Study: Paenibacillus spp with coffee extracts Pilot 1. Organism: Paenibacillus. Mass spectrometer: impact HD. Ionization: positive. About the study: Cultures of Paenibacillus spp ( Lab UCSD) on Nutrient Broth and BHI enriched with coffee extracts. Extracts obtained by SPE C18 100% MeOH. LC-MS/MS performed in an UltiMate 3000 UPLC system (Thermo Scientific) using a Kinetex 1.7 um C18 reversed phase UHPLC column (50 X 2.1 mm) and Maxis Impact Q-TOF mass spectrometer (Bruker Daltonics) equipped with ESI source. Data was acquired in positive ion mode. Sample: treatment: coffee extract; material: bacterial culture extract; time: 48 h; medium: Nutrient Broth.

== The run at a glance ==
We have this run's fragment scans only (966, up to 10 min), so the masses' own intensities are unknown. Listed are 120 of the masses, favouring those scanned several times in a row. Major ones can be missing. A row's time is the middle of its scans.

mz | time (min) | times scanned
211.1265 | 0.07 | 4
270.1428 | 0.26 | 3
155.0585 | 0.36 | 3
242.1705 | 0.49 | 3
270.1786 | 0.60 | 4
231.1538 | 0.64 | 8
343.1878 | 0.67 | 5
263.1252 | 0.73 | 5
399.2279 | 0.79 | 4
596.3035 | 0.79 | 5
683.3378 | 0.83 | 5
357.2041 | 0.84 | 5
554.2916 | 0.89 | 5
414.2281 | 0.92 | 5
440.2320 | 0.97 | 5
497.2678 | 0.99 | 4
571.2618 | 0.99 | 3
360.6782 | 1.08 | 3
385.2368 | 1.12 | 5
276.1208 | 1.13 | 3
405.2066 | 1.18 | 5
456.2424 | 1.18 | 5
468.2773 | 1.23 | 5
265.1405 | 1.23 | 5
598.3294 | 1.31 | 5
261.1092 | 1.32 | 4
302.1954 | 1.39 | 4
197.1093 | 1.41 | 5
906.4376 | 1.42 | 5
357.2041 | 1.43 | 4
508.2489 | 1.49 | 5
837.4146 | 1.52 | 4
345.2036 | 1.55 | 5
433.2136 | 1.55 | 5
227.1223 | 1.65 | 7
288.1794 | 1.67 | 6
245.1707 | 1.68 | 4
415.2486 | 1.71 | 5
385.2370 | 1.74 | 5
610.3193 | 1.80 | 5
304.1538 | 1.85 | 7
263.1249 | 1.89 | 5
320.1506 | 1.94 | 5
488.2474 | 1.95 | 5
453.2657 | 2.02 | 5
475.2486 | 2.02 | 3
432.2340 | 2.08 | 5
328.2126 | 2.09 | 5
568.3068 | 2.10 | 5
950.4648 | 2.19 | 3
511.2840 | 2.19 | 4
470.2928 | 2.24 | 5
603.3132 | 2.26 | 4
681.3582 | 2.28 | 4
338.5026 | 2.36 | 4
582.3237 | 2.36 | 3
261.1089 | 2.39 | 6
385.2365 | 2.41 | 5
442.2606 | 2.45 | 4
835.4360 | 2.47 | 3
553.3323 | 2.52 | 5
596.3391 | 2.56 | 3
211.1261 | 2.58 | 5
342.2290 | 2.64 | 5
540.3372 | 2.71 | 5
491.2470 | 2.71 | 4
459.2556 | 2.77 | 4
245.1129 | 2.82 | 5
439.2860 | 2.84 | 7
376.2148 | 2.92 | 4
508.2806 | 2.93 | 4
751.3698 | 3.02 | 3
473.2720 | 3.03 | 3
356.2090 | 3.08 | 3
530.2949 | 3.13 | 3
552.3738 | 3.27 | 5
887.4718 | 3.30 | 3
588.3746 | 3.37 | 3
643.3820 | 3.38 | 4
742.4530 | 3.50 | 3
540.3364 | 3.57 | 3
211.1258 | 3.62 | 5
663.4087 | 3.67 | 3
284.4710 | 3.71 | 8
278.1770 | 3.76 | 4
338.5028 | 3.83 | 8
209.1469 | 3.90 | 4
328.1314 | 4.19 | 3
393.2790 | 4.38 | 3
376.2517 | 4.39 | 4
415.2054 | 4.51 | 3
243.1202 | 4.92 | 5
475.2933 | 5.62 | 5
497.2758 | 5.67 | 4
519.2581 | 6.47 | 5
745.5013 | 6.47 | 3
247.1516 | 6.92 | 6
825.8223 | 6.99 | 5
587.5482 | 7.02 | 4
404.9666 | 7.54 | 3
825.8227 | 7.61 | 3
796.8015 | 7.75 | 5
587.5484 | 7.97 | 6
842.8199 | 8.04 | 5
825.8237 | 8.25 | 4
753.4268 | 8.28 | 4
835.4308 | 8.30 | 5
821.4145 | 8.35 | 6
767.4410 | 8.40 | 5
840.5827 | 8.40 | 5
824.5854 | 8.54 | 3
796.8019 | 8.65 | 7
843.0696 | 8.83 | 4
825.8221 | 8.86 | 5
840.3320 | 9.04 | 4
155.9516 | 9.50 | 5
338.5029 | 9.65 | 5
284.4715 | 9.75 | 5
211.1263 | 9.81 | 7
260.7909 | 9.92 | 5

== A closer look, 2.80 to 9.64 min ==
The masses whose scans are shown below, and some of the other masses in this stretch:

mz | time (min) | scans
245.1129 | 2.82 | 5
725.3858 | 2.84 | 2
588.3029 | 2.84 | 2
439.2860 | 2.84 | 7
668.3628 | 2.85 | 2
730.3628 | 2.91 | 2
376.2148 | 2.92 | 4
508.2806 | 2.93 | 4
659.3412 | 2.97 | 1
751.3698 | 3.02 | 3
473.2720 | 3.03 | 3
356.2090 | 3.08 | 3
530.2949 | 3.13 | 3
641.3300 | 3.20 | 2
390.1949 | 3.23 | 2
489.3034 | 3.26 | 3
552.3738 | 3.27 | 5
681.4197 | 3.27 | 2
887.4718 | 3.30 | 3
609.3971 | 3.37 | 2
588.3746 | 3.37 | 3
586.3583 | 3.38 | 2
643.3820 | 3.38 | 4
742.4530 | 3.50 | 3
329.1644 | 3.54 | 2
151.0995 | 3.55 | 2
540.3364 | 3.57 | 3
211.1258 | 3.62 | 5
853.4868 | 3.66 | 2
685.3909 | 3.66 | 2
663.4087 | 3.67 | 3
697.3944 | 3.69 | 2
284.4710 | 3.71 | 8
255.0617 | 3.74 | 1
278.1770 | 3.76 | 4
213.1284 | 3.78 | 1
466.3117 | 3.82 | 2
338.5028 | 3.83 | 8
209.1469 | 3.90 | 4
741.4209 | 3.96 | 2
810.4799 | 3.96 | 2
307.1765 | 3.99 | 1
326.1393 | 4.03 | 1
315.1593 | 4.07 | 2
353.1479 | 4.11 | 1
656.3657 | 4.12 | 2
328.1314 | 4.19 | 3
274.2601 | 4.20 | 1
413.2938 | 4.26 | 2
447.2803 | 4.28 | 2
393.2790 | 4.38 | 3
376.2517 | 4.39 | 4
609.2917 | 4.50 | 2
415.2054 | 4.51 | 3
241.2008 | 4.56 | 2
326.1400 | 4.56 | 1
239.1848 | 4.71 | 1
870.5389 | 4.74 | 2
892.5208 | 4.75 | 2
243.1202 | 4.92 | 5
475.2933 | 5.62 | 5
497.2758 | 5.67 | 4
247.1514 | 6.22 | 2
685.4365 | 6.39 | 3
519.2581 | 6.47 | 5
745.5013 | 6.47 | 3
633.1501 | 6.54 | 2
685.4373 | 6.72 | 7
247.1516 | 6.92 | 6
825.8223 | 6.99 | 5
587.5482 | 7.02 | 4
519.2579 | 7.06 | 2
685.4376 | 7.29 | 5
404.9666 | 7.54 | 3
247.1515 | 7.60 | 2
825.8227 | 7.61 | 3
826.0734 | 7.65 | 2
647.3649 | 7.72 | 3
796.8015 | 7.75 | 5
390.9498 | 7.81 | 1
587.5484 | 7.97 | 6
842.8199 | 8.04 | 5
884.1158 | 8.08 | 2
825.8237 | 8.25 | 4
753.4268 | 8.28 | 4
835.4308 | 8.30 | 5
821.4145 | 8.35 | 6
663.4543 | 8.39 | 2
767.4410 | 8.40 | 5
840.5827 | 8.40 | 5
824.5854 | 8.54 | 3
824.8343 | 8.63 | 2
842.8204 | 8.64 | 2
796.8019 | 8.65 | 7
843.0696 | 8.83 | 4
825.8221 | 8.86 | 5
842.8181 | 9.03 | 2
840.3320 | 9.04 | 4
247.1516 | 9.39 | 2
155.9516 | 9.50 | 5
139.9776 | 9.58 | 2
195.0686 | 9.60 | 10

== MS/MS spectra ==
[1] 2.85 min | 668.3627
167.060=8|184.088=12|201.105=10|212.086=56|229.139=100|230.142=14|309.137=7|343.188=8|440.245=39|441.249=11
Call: C37H49F3N5OS+ fits the precursor's mass; [M+H]+ of C37H48F3N5OS. Structure not assigned.
Peaks: 440.245: C27H30N5O+ | 229.139: C16H18F+ | 212.086: C9H14N3OS+ | 201.105: C9H17N2OS+ | 184.088: C8H11FN3O+ | 167.060: C11H7N2+

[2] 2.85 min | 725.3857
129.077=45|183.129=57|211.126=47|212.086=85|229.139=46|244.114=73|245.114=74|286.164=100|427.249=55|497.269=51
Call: No confident formula. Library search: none.

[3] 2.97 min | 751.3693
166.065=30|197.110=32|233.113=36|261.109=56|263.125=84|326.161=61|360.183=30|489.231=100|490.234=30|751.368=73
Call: Best ion formula, uncertain: C38H51N6O10+. The call may need more than this one scan. (p = 0.66).
Peaks: 751.368: C38H51N6O10+ precursor | 489.231: C19H33N6O9+ | 261.109: C11H13N6O2+ | 233.113: C9H17N2O5+ | 166.065: C12H8N+
Possible structures for C38H50N6O10 [M+H]+ (probability): CC(C)C(NC(=O)C1CCCN1C(=O)C(N)Cc1ccc(O)cc1)C(=O)NC(CCC(=O)O)C(=O)N1CCCC1C(=O)NC(Cc1ccccc1)C(=O)O (49%) | something else (51%)

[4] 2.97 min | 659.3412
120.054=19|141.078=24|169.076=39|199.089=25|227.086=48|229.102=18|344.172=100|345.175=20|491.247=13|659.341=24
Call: Best ion formula, uncertain: C32H47N6O9+. The call may need more than this one scan. (p = 0.68).
Peaks: 659.341: C32H47N6O9+ precursor | 491.247: C19H35N6O9+ | 344.172: C17H22N5O3+ | 227.086: C18H11+ | 169.076: C11H9N2+
Possible structures for C32H46N6O9 [M+H]+ (probability): CC(N)C(=O)N1CCCC1C(=O)NC(Cc1ccccc1)C(=O)N1CCCC1C(=O)NC(CCC(=O)O)C(=O)NC(C(=O)O)C(C)C (in silico) (15%) | something else (85%)

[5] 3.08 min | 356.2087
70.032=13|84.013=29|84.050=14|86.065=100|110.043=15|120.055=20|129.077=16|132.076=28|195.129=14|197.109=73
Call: No confident formula. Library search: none.

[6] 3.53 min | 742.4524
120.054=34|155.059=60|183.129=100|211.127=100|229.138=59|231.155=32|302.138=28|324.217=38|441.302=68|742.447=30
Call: Best ion formula, uncertain: C38H60N7O8+. The call may need more than this one scan. (p = 0.60).
Peaks: 742.447: C38H60N7O8+ precursor | 302.138: C17H20NO4+
Possible structures for C38H59N7O8 [M+H]+ (probability): CCC(C)C(NC(=O)C(NC(=O)C1CCCN1C(=O)C(Cc1ccccc1)NC(=O)C1CCCN1C(=O)CN)C(C)CC)C(=O)NC(C(=O)O)C(C)C (13%) | CCC(C)C(NC(=O)C1CCCN1C(=O)C(Cc1ccccc1)NC(=O)C1CCCN1C(=O)CN)C(=O)NC(CC(C)C)C(=O)NC(C(=O)O)C(C)C (7%) | something else (80%)

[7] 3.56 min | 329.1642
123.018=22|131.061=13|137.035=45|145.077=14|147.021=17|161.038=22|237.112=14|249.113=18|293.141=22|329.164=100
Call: Reads as calcium adduct ion (CaC16H28NO2Na+). (p = 0.52)

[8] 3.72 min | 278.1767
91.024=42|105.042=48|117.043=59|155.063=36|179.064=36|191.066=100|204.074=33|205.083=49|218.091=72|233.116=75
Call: No confident formula. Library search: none.

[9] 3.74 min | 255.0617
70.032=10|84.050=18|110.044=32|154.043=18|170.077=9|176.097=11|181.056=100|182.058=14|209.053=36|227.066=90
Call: Precursor loses CO to 227.066. No confident formula. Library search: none.

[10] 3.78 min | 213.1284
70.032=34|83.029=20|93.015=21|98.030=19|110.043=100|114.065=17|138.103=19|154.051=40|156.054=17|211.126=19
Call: No confident formula. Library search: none.

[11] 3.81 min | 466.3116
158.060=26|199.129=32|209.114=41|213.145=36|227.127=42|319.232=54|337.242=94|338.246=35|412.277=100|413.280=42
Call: Precursor loses 3 H2O to 412.277. No confident formula. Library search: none.

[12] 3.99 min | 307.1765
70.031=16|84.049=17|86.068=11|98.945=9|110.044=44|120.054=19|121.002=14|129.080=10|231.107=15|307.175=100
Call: No confident formula. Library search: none.

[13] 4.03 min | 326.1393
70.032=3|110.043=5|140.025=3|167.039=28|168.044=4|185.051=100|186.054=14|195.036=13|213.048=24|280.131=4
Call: Best ion formula, uncertain: C19H20NO4+. A better scan would help confirm this. Some main peaks are unassigned, so the spectrum may be mixed.

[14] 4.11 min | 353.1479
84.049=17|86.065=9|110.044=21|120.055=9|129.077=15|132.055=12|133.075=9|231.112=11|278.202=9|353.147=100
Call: Low-mass fragments fit 132.055 C7H6N3+. No confident formula. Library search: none.

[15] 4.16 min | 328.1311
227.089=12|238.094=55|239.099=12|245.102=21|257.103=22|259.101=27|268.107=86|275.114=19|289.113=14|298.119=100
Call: Precursor loses CH2O to 298.119. Tentative formulas, best first: C17H18N3O4+, score 0.09. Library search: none.

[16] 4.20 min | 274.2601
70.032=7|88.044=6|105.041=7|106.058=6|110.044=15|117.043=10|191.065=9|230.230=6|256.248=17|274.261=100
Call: Precursor loses H2O to 256.248. No confident formula. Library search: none.

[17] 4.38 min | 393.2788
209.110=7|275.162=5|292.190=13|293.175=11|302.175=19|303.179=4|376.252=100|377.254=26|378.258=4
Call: Precursor loses NH3 to 376.252. Tentative formulas, best first: C19H41N2O4S+, score 0.52. Top candidate: [M+H]+ of C19H40N2O4S. Under C19H41N2O4S+: assigned ions: 376.252 C19H38NO4S+, 209.110 C11H17N2S+. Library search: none.

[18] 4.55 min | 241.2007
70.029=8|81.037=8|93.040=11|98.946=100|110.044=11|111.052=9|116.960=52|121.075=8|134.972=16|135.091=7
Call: No confident formula. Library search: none.

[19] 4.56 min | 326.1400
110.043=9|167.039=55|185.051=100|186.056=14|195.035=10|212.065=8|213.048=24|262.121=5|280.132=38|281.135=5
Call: Best ion formula, uncertain: C19H20NO4+. Some main peaks are unassigned, so the spectrum may be mixed.

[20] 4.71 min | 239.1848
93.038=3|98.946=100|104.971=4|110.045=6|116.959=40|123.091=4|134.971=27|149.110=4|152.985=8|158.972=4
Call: Reads as inorganic or metal-containing ion. (p = 0.80)

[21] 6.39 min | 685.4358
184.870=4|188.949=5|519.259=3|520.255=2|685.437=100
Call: Best ion formula, uncertain: C42H63NaO4P+. This ion alone may not settle the call.

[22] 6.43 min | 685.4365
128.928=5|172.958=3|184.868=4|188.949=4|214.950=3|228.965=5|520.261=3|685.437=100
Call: Composition C42H63NaO4P+; not identified further. This ion alone may not settle the call.

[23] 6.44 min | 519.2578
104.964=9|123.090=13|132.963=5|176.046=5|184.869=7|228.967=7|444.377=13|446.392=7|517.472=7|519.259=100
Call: Best ion formula, uncertain: C27H34F3N4O3+. A better scan would help confirm this.

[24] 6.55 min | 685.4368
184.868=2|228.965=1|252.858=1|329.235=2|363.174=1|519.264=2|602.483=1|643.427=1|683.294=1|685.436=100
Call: Best ion formula, uncertain: C42H63NaO4P+. This ion alone may not settle the call.

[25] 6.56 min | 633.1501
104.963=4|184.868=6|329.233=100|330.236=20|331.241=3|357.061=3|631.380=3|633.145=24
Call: Tentative formulas, best first: C26H33O16S+, score 0.08. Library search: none.

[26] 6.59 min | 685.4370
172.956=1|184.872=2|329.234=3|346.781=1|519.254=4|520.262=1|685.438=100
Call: Best ion formula, uncertain: C42H63NaO4P+. This ion alone may not settle the call.

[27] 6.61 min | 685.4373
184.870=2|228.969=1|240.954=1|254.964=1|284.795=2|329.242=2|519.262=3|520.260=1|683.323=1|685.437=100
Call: Best ion formula, uncertain: C42H63NaO4P+. This ion alone may not settle the call.

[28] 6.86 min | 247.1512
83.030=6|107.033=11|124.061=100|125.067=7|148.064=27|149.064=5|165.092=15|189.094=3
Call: No confident formula. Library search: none.

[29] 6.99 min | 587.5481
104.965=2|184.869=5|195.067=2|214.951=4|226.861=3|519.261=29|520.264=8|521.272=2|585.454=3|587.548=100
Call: Reads as inorganic or metal-containing ion. A better scan would help confirm this. (p = 0.78)

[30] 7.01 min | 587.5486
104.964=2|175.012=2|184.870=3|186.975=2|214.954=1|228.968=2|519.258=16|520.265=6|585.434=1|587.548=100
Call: Reads as inorganic or metal-containing ion. A better scan would help confirm this. (p = 0.78)

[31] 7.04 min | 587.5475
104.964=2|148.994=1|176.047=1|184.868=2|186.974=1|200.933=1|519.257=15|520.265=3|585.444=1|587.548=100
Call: Reads as inorganic or metal-containing ion. A better scan would help confirm this. (p = 0.78)

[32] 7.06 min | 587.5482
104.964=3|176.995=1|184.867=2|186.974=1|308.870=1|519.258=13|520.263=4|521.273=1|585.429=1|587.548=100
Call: Reads as inorganic or metal-containing ion. A better scan would help confirm this. (p = 0.78)

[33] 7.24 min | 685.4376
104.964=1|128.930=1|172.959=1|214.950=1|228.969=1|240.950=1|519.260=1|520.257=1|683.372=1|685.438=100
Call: Best ion formula, uncertain: C42H63NaO4P+. This ion alone may not settle the call.

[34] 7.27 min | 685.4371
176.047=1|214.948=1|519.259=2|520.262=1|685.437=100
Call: Best ion formula, uncertain: C42H63NaO4P+. This ion alone may not settle the call.

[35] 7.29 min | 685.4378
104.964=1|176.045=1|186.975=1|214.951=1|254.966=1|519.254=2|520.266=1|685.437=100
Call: Best ion formula, uncertain: C42H63NaO4P+. This ion alone may not settle the call.

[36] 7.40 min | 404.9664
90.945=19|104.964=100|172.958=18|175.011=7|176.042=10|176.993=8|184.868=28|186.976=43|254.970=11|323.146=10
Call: Reads as inorganic or metal-containing ion. (p = 0.80)

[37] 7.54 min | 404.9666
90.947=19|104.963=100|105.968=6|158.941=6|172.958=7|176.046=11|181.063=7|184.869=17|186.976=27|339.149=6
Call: Reads as inorganic or metal-containing ion. (p = 0.80)

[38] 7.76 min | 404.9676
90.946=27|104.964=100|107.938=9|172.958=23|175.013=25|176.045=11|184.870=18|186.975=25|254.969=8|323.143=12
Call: Reads as inorganic or metal-containing ion. (p = 0.80)

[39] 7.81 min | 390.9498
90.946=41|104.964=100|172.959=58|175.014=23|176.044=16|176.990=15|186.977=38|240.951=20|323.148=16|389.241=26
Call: Reads as inorganic or metal-containing ion. (p = 0.80)

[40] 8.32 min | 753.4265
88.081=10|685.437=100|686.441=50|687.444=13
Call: Tentative formulas, best first: C40H67O9P2+, score 0.12. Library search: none.

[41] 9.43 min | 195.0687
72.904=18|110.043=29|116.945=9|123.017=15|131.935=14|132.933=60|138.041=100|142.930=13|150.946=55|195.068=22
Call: Reads as inorganic or metal-containing ion. A better scan would help confirm this. (p = 0.78)

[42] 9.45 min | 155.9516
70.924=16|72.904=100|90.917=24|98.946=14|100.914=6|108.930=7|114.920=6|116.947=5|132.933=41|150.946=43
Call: Reads as inorganic or metal-containing ion. (p = 0.80)

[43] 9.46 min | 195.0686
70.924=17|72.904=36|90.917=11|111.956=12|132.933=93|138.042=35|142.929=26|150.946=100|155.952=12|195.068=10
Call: Reads as inorganic or metal-containing ion. (p = 0.80)

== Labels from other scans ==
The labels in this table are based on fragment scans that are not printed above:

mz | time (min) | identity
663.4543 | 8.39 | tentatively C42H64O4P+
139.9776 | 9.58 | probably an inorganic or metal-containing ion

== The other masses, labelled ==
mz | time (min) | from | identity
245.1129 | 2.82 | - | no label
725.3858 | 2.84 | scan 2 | no label
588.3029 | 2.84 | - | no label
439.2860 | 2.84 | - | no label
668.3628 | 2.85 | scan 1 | probably C37H48F3N5OS [M+H]+
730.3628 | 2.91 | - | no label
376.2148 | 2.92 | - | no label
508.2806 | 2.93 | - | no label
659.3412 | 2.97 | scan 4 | tentatively C32H47N6O9+
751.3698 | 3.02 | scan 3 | tentatively C38H51N6O10+
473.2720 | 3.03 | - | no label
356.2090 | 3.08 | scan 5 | no label
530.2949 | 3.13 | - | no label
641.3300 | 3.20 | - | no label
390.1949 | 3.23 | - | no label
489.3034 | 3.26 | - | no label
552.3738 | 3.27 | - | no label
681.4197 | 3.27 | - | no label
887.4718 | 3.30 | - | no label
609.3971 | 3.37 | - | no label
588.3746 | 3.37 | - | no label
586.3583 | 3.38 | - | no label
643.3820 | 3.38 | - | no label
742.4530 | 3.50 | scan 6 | tentatively C38H60N7O8+
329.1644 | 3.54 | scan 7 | probably a calcium adduct ion
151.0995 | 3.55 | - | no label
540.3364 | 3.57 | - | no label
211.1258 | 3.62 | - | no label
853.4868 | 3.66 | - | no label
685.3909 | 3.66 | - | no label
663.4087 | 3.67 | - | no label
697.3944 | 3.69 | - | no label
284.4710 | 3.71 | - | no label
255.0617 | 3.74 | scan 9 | no label
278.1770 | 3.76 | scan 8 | no label
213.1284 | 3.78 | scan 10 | no label
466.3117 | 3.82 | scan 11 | no label
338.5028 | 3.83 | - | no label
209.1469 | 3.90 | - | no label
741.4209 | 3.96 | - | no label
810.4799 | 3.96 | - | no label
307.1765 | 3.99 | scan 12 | no label
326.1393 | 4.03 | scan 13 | tentatively C19H20NO4+ (the spectrum may be mixed)
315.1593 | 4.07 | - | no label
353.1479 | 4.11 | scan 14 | no label
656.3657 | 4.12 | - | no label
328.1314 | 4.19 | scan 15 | no label
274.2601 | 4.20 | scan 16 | no label
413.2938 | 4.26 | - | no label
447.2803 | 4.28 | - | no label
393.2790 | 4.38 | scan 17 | no label
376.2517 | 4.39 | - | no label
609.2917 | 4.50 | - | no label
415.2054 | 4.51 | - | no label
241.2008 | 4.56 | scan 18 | no label
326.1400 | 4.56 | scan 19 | tentatively C19H20NO4+ (the spectrum may be mixed)
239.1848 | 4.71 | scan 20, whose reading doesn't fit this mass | no label
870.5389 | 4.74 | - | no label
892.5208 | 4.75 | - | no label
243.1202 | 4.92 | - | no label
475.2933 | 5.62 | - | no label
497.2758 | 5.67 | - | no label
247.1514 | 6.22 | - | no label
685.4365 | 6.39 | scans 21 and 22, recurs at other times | tentatively C42H63NaO4P+ (perhaps background, or a peak's tail)
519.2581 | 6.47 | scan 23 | tentatively C27H34F3N4O3+
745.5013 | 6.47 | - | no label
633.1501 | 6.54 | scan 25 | no label
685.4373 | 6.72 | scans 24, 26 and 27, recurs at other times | tentatively C42H63NaO4P+ (perhaps background, or a peak's tail)
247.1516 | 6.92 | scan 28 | no label
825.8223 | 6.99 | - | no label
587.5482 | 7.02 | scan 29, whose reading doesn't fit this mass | no label
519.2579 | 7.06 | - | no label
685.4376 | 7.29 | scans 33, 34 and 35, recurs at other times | tentatively C42H63NaO4P+ (perhaps background, or a peak's tail)
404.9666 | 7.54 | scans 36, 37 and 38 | probably an inorganic or metal-containing ion
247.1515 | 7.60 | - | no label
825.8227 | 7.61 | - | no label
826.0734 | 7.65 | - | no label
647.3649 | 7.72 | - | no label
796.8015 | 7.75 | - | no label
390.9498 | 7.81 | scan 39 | probably an inorganic or metal-containing ion
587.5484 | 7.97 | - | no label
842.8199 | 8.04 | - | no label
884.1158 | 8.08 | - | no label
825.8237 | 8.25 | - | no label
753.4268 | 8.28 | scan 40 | no label
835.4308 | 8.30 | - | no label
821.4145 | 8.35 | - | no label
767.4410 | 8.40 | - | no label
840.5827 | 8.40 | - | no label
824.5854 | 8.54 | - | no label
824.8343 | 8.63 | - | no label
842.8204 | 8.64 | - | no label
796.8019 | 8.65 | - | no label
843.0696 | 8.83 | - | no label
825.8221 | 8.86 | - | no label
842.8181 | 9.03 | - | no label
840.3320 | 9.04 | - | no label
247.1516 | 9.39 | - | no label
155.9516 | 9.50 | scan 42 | probably an inorganic or metal-containing ion
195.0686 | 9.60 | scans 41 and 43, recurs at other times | probably an inorganic or metal-containing ion (perhaps background, or a peak's tail)